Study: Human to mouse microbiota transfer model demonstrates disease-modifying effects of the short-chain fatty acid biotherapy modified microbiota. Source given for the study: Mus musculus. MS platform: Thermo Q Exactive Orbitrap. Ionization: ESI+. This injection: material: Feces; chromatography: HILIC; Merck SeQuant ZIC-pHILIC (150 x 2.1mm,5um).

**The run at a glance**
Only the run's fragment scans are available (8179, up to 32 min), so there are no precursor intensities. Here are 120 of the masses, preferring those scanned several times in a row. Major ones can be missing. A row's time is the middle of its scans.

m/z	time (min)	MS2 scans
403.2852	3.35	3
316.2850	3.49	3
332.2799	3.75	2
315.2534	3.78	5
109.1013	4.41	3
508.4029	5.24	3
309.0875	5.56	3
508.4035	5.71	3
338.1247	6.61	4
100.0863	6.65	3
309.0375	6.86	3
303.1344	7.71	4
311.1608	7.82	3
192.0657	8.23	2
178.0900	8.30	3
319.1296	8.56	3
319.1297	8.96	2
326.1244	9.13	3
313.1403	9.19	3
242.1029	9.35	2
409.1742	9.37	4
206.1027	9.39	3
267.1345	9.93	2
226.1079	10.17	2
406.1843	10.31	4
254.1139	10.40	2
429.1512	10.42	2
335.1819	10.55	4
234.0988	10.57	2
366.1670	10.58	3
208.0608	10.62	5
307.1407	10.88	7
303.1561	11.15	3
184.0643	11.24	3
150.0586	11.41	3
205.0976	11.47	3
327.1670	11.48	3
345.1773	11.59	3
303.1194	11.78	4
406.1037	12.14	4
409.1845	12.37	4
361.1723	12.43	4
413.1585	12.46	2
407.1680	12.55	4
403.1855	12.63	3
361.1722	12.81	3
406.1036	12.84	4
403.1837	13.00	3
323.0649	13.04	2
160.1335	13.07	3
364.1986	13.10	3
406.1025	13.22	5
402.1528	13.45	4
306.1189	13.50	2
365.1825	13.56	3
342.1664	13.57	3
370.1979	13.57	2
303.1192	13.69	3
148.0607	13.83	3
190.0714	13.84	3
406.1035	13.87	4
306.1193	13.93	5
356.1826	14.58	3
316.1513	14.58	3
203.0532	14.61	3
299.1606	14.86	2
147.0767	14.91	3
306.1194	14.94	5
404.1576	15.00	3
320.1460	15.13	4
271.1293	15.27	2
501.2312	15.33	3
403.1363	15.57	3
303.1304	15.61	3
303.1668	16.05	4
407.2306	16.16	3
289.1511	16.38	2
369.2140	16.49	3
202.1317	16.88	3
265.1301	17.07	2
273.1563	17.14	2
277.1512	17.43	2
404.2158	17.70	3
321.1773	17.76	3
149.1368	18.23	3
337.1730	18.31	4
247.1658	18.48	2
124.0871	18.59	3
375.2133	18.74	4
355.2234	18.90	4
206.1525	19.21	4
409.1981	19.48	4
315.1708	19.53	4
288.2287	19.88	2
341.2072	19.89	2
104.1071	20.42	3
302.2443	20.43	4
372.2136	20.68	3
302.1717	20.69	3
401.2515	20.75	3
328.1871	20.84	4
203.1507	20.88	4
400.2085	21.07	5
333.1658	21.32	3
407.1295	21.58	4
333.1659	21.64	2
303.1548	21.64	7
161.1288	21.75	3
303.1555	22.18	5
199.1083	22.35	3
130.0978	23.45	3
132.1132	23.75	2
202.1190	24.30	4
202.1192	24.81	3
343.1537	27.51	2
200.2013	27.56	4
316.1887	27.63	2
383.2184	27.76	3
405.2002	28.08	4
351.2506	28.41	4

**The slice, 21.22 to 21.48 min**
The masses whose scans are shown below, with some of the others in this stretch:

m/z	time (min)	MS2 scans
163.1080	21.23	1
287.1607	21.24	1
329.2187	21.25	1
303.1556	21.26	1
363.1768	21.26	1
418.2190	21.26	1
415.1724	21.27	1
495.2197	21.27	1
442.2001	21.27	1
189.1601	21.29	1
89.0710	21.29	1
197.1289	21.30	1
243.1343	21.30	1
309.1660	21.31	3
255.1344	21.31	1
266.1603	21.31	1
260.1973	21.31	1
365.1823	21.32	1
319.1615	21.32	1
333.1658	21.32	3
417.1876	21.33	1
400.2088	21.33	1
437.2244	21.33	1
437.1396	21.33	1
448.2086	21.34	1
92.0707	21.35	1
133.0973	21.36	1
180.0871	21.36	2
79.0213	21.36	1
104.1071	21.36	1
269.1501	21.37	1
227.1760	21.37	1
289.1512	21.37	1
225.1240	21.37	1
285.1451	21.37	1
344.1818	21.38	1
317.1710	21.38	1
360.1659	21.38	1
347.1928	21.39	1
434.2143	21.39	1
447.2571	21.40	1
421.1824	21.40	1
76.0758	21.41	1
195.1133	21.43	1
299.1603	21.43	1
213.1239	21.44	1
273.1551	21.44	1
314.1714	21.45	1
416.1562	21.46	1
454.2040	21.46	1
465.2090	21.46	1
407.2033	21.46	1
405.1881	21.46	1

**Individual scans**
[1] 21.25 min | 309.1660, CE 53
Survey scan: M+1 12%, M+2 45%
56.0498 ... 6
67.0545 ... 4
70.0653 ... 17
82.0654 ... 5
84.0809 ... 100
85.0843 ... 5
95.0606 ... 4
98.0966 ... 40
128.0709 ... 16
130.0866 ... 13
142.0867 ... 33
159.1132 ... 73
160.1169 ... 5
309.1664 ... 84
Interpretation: Assigned product ions: 159.1132 C7H15N2O2+, 142.0867 C7H12NO2+, 98.0966 C6H12N+, 84.0809 C5H10N+. C12H25N2O7+; most likely C12H24N2O7 as [M+H]+. No structure assigned.
Candidates for C12H24N2O7 [M+H]+, with the chance of each: fructosyl-lysine, NC(CCCCNCC(=O)C(O)C(O)C(O)CO)C(=O)O, p=16% | e-Fructoselysine, NC(CCCCNCC1(O)OC(CO)C(O)C1O)C(=O)O, p=5% | NC(CCCCNCC1(O)OCC(O)C(O)C1O)C(=O)O, p=4% | NCCCCC(NCC1(O)OCC(O)C(O)C1O)C(=O)O, p=3% | not listed, p=72%

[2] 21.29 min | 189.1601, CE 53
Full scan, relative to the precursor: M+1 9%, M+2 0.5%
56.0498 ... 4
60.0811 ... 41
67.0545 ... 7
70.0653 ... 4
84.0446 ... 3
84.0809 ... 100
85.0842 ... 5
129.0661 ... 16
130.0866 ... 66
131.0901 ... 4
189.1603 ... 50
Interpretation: Assigned ions: 130.0866 C6H12NO2+, 84.0809 C5H10N+, 60.0811 C3H10N+. Neutral formula C9H20N2O2 ([M+H]+); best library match Nepsilon,nepsilon,nepsilon-trimethyllysine, SMILES C[N+](C)(C)CCCCC(N)C(=O)[O-].

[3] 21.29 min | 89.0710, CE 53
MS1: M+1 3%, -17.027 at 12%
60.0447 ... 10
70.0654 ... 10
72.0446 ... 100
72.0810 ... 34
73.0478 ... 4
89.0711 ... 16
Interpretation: Peaks explained: 72.0446 C3H6NO+, 60.0447 C2H6NO+. C3H9N2O+; most likely C3H8N2O as [M+H]+. No structure assigned.
Candidates for C3H8N2O [M+H]+, with the chance of each: beta-alaninamide, NCCC(N)=O, p=19% | not listed, p=81%

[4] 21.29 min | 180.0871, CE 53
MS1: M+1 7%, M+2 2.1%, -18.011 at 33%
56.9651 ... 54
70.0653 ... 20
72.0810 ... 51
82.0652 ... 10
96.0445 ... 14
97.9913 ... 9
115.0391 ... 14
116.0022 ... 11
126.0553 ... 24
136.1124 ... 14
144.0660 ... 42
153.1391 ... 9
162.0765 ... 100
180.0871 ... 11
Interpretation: Assigned product ions: 162.0765 C6H12NO4+, 72.0810 C4H10N+. C6H14NO5+; most likely C6H13NO5 as [M+H]+. No structure assigned.
Candidates for C6H13NO5 [M+H]+, with the chance of each: Glucosamine, NC1C(O)OC(CO)C(O)C1O, p=7% | 3-amino-3-deoxy-glucopyranose, NC1C(O)C(O)OC(CO)C1O, p=7% | 6-iminohexane-1,2,3,4,5-pentol, N=CC(O)C(O)C(O)C(O)CO, p=7% | 2-amino-3,4,5,6-tetrahydroxyhexanal, NC(C=O)C(O)C(O)C(O)CO, p=5% | not listed, p=74%

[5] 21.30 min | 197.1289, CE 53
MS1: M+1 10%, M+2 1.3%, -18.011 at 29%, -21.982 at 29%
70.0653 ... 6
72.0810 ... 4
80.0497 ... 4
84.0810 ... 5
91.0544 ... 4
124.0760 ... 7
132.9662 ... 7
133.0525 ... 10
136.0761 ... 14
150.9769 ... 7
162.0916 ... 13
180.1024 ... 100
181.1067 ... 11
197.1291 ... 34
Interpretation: Peaks explained: 180.1024 C10H14NO2+, 136.0761 C8H10NO+. Ion formula C10H17N2O2+; adduct and structure open.

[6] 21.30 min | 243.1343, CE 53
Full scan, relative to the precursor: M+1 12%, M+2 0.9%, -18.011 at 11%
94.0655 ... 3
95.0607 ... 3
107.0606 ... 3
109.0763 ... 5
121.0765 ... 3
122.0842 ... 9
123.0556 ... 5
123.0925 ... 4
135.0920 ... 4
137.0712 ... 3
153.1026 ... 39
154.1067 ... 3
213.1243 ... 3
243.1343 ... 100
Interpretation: Fragments: 153.1026 C8H13N2O+, 123.0925 C7H11N2+, 123.0556 C6H7N2O+, 109.0763 C6H9N2+. Ion formula C11H19N2O4+; adduct and structure open.

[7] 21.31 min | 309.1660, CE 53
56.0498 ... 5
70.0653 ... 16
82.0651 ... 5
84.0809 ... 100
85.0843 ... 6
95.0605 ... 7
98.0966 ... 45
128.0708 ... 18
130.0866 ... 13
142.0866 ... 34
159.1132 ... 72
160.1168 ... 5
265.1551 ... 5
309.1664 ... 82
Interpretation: Peaks explained: 159.1132 C7H15N2O2+, 98.0966 C6H12N+, 84.0809 C5H10N+. Ion formula C12H25N2O7+; adduct and structure open. Class: Carboxylic acids and derivatives.

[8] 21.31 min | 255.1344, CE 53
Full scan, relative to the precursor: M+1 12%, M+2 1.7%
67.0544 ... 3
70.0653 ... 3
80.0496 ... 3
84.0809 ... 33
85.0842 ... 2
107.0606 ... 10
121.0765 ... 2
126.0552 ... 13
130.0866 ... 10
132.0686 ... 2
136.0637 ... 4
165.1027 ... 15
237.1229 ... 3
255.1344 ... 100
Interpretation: Assigned ions: 165.1027 C9H13N2O+, 126.0552 C6H8NO2+, 107.0606 C6H7N2+, 84.0809 C5H10N+. Best ion formula, uncertain: C12H19N2O4+. Class: Carboxylic acids and derivatives.
Candidates for C12H18N2O4 [M+H]+, with the chance of each: Pyridosine, Cc1cc(=O)c(O)cn1CCCCC(N)C(=O)O, p=14% | Furosine, NC(CCCCNCC(=O)c1ccco1)C(=O)O, p=6% | not listed, p=80%

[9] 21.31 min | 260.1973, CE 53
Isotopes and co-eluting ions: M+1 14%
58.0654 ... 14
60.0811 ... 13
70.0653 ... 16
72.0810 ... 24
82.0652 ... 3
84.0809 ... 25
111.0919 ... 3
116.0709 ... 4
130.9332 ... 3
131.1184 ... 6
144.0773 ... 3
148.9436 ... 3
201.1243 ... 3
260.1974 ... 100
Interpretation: Assigned product ions: 131.1184 C6H15N2O+, 84.0809 C5H10N+, 72.0810 C4H10N+, 70.0653 C4H8N+, 60.0811 C3H10N+, 58.0654 C3H8N+. C12H26N3O3+; most likely C12H26N3O3 as [M]+. No structure assigned. Class: Carboxylic acids and derivatives.
Candidates for C12H26N3O3 [M]+, with the chance of each: CC(C(=O)NC(CCCCN)C(=O)O)[N+](C)(C)C (in silico), p=19% | not listed, p=81%

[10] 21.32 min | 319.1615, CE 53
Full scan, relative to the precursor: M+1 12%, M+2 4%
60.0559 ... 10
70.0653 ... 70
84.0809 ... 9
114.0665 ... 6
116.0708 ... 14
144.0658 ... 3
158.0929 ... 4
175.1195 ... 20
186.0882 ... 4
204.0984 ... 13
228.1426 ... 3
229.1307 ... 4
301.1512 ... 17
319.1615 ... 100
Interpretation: Fragment formulas: 175.1195 C6H15N4O2+, 70.0653 C4H8N+. C12H23N4O6+; most likely C12H22N4O6 as [M+H]+. No structure assigned.
Candidates for C12H22N4O6 [M+H]+, with the chance of each: Imidazolone A, NC(CCCN=C1NC(=O)C(CC(O)C(O)CO)N1)C(=O)O, p=11% | NC1=NC(CC(O)C(O)CO)C(=O)N1CCCC(N)C(=O)O, p=10% | NC(CCCN=C1NC(C(=O)O)CC(C(O)CO)N1)C(=O)O (in silico), p=3% | NC(CCCN=C1NCC(C(=O)C(O)C(O)CO)N1)C(=O)O (in silico), p=3% | not listed, p=73%

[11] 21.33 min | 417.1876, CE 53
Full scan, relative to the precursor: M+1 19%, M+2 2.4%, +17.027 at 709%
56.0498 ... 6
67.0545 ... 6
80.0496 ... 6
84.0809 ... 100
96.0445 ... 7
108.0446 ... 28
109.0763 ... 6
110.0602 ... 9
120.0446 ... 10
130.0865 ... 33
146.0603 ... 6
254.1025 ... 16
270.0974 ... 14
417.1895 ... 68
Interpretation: Fragments: 130.0865 C6H12NO2+, 108.0446 C6H6NO+, 84.0809 C5H10N+. Formula C18H28N2O9 ([M+H]+), rings plus double bonds: 6. No structure assigned.

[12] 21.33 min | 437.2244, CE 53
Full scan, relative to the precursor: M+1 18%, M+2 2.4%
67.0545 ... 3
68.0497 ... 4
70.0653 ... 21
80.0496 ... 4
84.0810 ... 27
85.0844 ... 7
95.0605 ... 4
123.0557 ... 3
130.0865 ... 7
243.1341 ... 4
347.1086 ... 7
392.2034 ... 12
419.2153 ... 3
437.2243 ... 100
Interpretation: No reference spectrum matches. Tentative formulas, best first: C17H33N4O9+, score 0.10. Losses from the precursor: CH3NO to 392.2034. By mass alone: 130.0865 C6H12NO2+, 95.0605 C5H7N2+, 84.0810 C5H10N+, 80.0496 C5H6N+, 70.0653 C4H8N+. Commonly read as 84.0810 (lysine or pipecolate immonium), 70.0653 (proline immonium), though other structures fit.

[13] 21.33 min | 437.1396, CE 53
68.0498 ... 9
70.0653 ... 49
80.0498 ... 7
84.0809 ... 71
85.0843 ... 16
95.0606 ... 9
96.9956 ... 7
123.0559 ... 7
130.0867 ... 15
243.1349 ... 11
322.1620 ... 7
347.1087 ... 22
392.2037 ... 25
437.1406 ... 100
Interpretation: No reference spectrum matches. No confident formula. By mass alone: 130.0867 C6H12NO2+, 95.0606 C5H7N2+, 84.0809 C5H10N+, 70.0653 C4H8N+, 68.0498 C4H6N+. Commonly read as 84.0809 (lysine or pipecolate immonium), 70.0653 (proline immonium), though other structures fit. The spectrum may be mixed.

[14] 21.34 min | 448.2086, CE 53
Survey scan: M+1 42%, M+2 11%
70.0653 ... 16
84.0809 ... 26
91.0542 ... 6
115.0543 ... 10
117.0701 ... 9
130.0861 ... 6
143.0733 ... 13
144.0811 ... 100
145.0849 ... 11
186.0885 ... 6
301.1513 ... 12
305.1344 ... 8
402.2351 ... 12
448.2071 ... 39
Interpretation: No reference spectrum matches. No confident formula. By mass alone: 144.0811 C10H10N+, 117.0701 C9H9+, 115.0543 C9H7+, 84.0809 C5H10N+, 70.0653 C4H8N+. Commonly read as 84.0809 (lysine or pipecolate immonium), 70.0653 (proline immonium), though other structures fit.

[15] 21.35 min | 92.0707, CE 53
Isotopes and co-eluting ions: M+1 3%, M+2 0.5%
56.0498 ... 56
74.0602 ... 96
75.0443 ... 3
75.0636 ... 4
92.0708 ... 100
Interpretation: C3H10NO2+; most likely C3H9NO2 as [M+H]+. No structure assigned.
Candidates for C3H9NO2 [M+H]+, with the chance of each: Serinol, NC(CO)CO, p=37% | 3-aminopropane-1,2-diol, NCC(O)CO, p=21% | not listed, p=42%

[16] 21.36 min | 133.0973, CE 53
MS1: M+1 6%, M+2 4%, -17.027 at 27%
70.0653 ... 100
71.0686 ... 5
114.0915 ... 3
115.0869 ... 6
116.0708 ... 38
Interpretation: Peaks explained: 116.0708 C5H10NO2+, 115.0869 C5H11N2O+, 70.0653 C4H8N+. [M+H]+ of C5H12N2O2, probably Ornithine, NCCCC(N)C(=O)O.
Candidates for C5H12N2O2 [M+H]+, with the chance of each: Ornithine, NCCCC(N)C(=O)O, p=83% | not listed, p=17%

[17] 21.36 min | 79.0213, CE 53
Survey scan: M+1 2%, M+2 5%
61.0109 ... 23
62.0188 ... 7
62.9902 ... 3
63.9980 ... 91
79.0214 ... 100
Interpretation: Best structure, with high confidence: Dimethyl sulfoxide, C[S+](C)[O-] (C2H6OS, [M+H]+).
Candidates for C2H6OS [M+H]+, with the chance of each: Dimethyl sulfoxide, C[S+](C)[O-], p=90% | not listed, p=10%

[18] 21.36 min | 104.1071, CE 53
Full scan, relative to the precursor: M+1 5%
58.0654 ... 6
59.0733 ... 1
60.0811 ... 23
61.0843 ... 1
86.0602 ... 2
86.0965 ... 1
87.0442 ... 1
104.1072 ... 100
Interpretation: Assigned ions: 60.0811 C3H10N+, 58.0654 C3H8N+. Ion formula C5H14NO+; adduct and structure open. Class: Organonitrogen compounds.

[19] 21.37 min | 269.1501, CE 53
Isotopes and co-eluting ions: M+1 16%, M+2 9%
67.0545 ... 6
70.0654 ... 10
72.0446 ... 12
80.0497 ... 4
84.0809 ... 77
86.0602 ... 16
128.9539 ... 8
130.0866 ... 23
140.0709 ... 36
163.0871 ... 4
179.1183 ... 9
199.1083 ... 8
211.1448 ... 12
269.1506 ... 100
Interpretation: Fragment formulas: 211.1448 C11H19N2O2+, 140.0709 C7H10NO2+, 130.0866 C6H12NO2+, 86.0602 C4H8NO+, 84.0809 C5H10N+, 72.0446 C3H6NO+. Ion formula C13H21N2O4+; adduct and structure open.

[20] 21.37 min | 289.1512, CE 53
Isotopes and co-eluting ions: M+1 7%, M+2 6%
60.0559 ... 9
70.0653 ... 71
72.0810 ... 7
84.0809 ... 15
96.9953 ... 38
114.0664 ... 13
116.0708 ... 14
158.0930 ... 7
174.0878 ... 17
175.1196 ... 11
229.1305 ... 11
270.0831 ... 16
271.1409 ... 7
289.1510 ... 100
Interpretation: Fragment formulas: 174.0878 C6H12N3O3+, 116.0708 C5H10NO2+, 84.0809 C5H10N+, 70.0653 C4H8N+. [M+H]+ of C11H20N4O5; a weak lead is NC(CCCN=C1NC(=O)C(CC(O)CO)N1)C(=O)O or something close to it.
Candidates for C11H20N4O5 [M+H]+, with the chance of each: NC(CCCN=C1NC(=O)C(CC(O)CO)N1)C(=O)O, p=30% | CC1(C(O)CO)NC(=NCCCC(N)C(=O)O)NC1=O, p=5% | not listed, p=65%

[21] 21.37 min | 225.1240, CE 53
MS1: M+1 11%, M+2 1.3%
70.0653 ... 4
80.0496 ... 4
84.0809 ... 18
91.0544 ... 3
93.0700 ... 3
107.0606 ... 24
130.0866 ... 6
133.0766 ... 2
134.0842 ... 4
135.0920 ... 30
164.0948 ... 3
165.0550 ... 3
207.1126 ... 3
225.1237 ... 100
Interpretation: Assigned product ions: 135.0920 C8H11N2+, 130.0866 C6H12NO2+, 107.0606 C6H7N2+, 84.0809 C5H10N+, 80.0496 C5H6N+, 70.0653 C4H8N+. C11H17N2O3+; most likely C11H16N2O3 as [M+H]+. No structure assigned.

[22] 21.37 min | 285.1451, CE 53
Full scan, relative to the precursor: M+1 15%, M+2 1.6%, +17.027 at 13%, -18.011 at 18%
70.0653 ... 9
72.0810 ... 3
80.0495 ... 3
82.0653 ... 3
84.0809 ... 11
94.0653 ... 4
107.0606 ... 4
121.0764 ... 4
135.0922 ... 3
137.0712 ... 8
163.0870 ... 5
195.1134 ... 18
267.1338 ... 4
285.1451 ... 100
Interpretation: Assigned product ions: 195.1134 C10H15N2O2+, 84.0809 C5H10N+. Ion formula C13H21N2O5+; adduct and structure open.

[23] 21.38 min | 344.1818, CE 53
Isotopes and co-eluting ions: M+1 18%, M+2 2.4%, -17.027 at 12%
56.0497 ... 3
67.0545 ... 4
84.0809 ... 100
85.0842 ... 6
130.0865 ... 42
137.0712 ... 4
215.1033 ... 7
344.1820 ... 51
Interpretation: Assigned ions: 215.1033 C9H15N2O4+, 130.0865 C6H12NO2+, 84.0809 C5H10N+. Best ion formula, uncertain: C15H26N3O6+. Class: Carboxylic acids and derivatives.

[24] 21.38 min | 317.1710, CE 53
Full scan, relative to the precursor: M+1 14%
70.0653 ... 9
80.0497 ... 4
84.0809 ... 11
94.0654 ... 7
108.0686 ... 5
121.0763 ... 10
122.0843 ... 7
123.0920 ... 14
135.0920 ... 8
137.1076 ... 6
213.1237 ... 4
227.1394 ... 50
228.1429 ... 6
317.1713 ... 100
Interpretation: Fragment formulas: 227.1394 C11H19N2O3+, 123.0920 C7H11N2+, 84.0809 C5H10N+. Best ion formula, uncertain: C14H25N2O6+.

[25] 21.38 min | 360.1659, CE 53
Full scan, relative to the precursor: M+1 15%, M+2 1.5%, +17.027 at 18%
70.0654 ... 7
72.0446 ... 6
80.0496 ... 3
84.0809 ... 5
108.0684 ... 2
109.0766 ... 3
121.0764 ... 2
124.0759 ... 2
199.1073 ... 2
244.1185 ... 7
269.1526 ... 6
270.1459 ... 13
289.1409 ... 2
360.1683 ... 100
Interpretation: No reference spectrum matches. No confident formula. By mass alone: 109.0766 C6H9N2+, 84.0809 C5H10N+, 80.0496 C5H6N+, 72.0446 C3H6NO+, 70.0654 C4H8N+. Commonly read as 84.0809 (lysine or pipecolate immonium), 70.0654 (proline immonium), though other structures fit.

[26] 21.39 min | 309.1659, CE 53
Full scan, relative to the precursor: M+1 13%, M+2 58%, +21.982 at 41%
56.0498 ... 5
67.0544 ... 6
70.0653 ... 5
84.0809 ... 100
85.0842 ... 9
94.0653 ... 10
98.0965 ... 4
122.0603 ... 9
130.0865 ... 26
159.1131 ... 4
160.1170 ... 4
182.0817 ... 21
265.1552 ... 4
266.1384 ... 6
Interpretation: Peaks explained: 130.0865 C6H12NO2+, 84.0809 C5H10N+. C12H25N2O7+; most likely C12H24N2O7 as [M+H]+. No structure assigned.
Candidates for C12H24N2O7 [M+H]+, with the chance of each: fructosyl-lysine, NC(CCCCNCC(=O)C(O)C(O)C(O)CO)C(=O)O, p=46% | NCCCCC(NCC1(O)OCC(O)C(O)C1O)C(=O)O, p=6% | NC(CCCCNC1OC(CO)C(O)C(O)C1O)C(=O)O, p=4% | NC(CCCCNCC1(O)OCC(O)C(O)C1O)C(=O)O, p=4% | e-Fructoselysine, NC(CCCCNCC1(O)OC(CO)C(O)C1O)C(=O)O, p=3% | not listed, p=37%

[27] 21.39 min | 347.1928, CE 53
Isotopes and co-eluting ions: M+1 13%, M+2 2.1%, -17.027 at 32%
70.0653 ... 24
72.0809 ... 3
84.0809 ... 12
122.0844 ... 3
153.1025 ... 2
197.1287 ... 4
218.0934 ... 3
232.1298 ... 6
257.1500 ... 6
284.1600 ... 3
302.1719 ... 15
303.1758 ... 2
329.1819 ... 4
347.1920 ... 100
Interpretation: Best ion formula, uncertain: C14H27N4O6+.

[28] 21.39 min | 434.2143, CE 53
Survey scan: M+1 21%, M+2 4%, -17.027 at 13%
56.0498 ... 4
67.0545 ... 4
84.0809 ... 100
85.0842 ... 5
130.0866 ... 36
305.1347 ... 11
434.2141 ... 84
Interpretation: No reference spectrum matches. Tentative formulas, best first: C18H32N3O9+, score 0.88. The first would be C18H31N3O9 as [M+H]+. Under C18H32N3O9+: fragment formulas: 305.1347 C12H21N2O7+, 130.0866 C6H12NO2+, 84.0809 C5H10N+, 56.0498 C3H6N+.

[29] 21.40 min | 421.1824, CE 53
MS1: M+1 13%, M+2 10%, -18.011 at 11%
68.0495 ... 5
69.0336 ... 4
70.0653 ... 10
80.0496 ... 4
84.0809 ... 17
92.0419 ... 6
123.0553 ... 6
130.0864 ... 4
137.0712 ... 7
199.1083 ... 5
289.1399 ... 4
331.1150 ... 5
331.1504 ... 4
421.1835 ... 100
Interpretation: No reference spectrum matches. Tentative formulas, best first: C17H29N2O10+, score 0.88. The first would be C17H28N2O10 as [M+H]+. Under C17H29N2O10+: assigned ions: 137.0712 C7H9N2O+, 123.0553 C6H7N2O+, 84.0809 C5H10N+, 70.0653 C4H8N+. Losses from the precursor: C5H8O4 to 289.1399.

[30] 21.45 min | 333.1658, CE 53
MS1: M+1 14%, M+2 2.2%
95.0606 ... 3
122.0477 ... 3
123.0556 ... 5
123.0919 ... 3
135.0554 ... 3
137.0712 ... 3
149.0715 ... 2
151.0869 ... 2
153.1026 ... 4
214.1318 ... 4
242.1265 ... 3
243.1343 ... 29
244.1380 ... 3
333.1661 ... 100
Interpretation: Assigned ions: 243.1343 C11H19N2O4+, 123.0556 C6H7N2O+. [M+H]+ of C14H24N2O7; a weak lead is CCOC(CO)C(O)C(O)c1cnc(CC(O)C(O)CO)cn1 or something close to it.

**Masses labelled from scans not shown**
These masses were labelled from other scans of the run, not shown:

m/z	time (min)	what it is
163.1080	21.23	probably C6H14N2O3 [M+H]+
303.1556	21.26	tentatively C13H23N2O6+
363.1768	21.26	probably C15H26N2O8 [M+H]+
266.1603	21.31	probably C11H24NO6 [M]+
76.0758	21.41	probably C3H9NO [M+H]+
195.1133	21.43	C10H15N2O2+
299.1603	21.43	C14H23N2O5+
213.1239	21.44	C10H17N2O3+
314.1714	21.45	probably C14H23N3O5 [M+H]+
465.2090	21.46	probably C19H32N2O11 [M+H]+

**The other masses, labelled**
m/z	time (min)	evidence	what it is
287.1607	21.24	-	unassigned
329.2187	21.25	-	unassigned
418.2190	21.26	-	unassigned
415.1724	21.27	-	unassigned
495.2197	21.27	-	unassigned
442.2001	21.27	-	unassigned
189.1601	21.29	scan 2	putatively Nepsilon,nepsilon,nepsilon-trimethyllysine, C9H20N2O2 [M+H]+
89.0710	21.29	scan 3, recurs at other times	probably C3H8N2O [M+H]+ (perhaps background, or a peak's tail)
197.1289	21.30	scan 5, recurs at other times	C10H17N2O2+ (perhaps background, or a peak's tail)
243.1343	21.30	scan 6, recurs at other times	C11H19N2O4+ (perhaps background, or a peak's tail)
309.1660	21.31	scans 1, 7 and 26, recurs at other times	probably C12H24N2O7 [M+H]+ (perhaps background, or a peak's tail)
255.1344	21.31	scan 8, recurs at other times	tentatively C12H19N2O4+ (perhaps background, or a peak's tail)
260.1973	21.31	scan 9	probably C12H26N3O3 [M]+
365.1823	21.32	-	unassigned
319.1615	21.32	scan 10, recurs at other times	probably C12H22N4O6 [M+H]+ (perhaps background, or a peak's tail)
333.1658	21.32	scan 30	tentatively CCOC(CO)C(O)C(O)c1cnc(CC(O)C(O)CO)cn1 or an isomer, C14H24N2O7 [M+H]+
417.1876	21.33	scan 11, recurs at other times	probably C18H28N2O9 [M+H]+ (perhaps background, or a peak's tail)
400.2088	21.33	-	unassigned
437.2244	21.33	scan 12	unassigned
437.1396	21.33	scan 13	unassigned
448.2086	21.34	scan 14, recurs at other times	unassigned (perhaps background, or a peak's tail)
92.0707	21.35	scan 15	probably C3H9NO2 [M+H]+
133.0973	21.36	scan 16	likely Ornithine, C5H12N2O2 [M+H]+
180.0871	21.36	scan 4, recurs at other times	probably C6H13NO5 [M+H]+ (perhaps background, or a peak's tail)
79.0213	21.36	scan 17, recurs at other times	Dimethyl sulfoxide, C2H6OS [M+H]+, usually a lab contaminant (perhaps background, or a peak's tail)
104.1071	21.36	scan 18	C5H14NO+
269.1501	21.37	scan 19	C13H21N2O4+
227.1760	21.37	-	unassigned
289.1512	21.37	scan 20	tentatively NC(CCCN=C1NC(=O)C(CC(O)CO)N1)C(=O)O or an isomer, C11H20N4O5 [M+H]+
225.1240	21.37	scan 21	probably C11H16N2O3 [M+H]+
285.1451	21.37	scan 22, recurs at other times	C13H21N2O5+ (perhaps background, or a peak's tail)
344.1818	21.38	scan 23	tentatively C15H26N3O6+
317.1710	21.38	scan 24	tentatively C14H25N2O6+
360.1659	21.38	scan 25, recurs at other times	unassigned (perhaps background, or a peak's tail)
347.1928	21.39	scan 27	tentatively C14H27N4O6+
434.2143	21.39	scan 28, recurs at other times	unassigned (perhaps background, or a peak's tail)
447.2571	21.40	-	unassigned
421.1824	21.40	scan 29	unassigned
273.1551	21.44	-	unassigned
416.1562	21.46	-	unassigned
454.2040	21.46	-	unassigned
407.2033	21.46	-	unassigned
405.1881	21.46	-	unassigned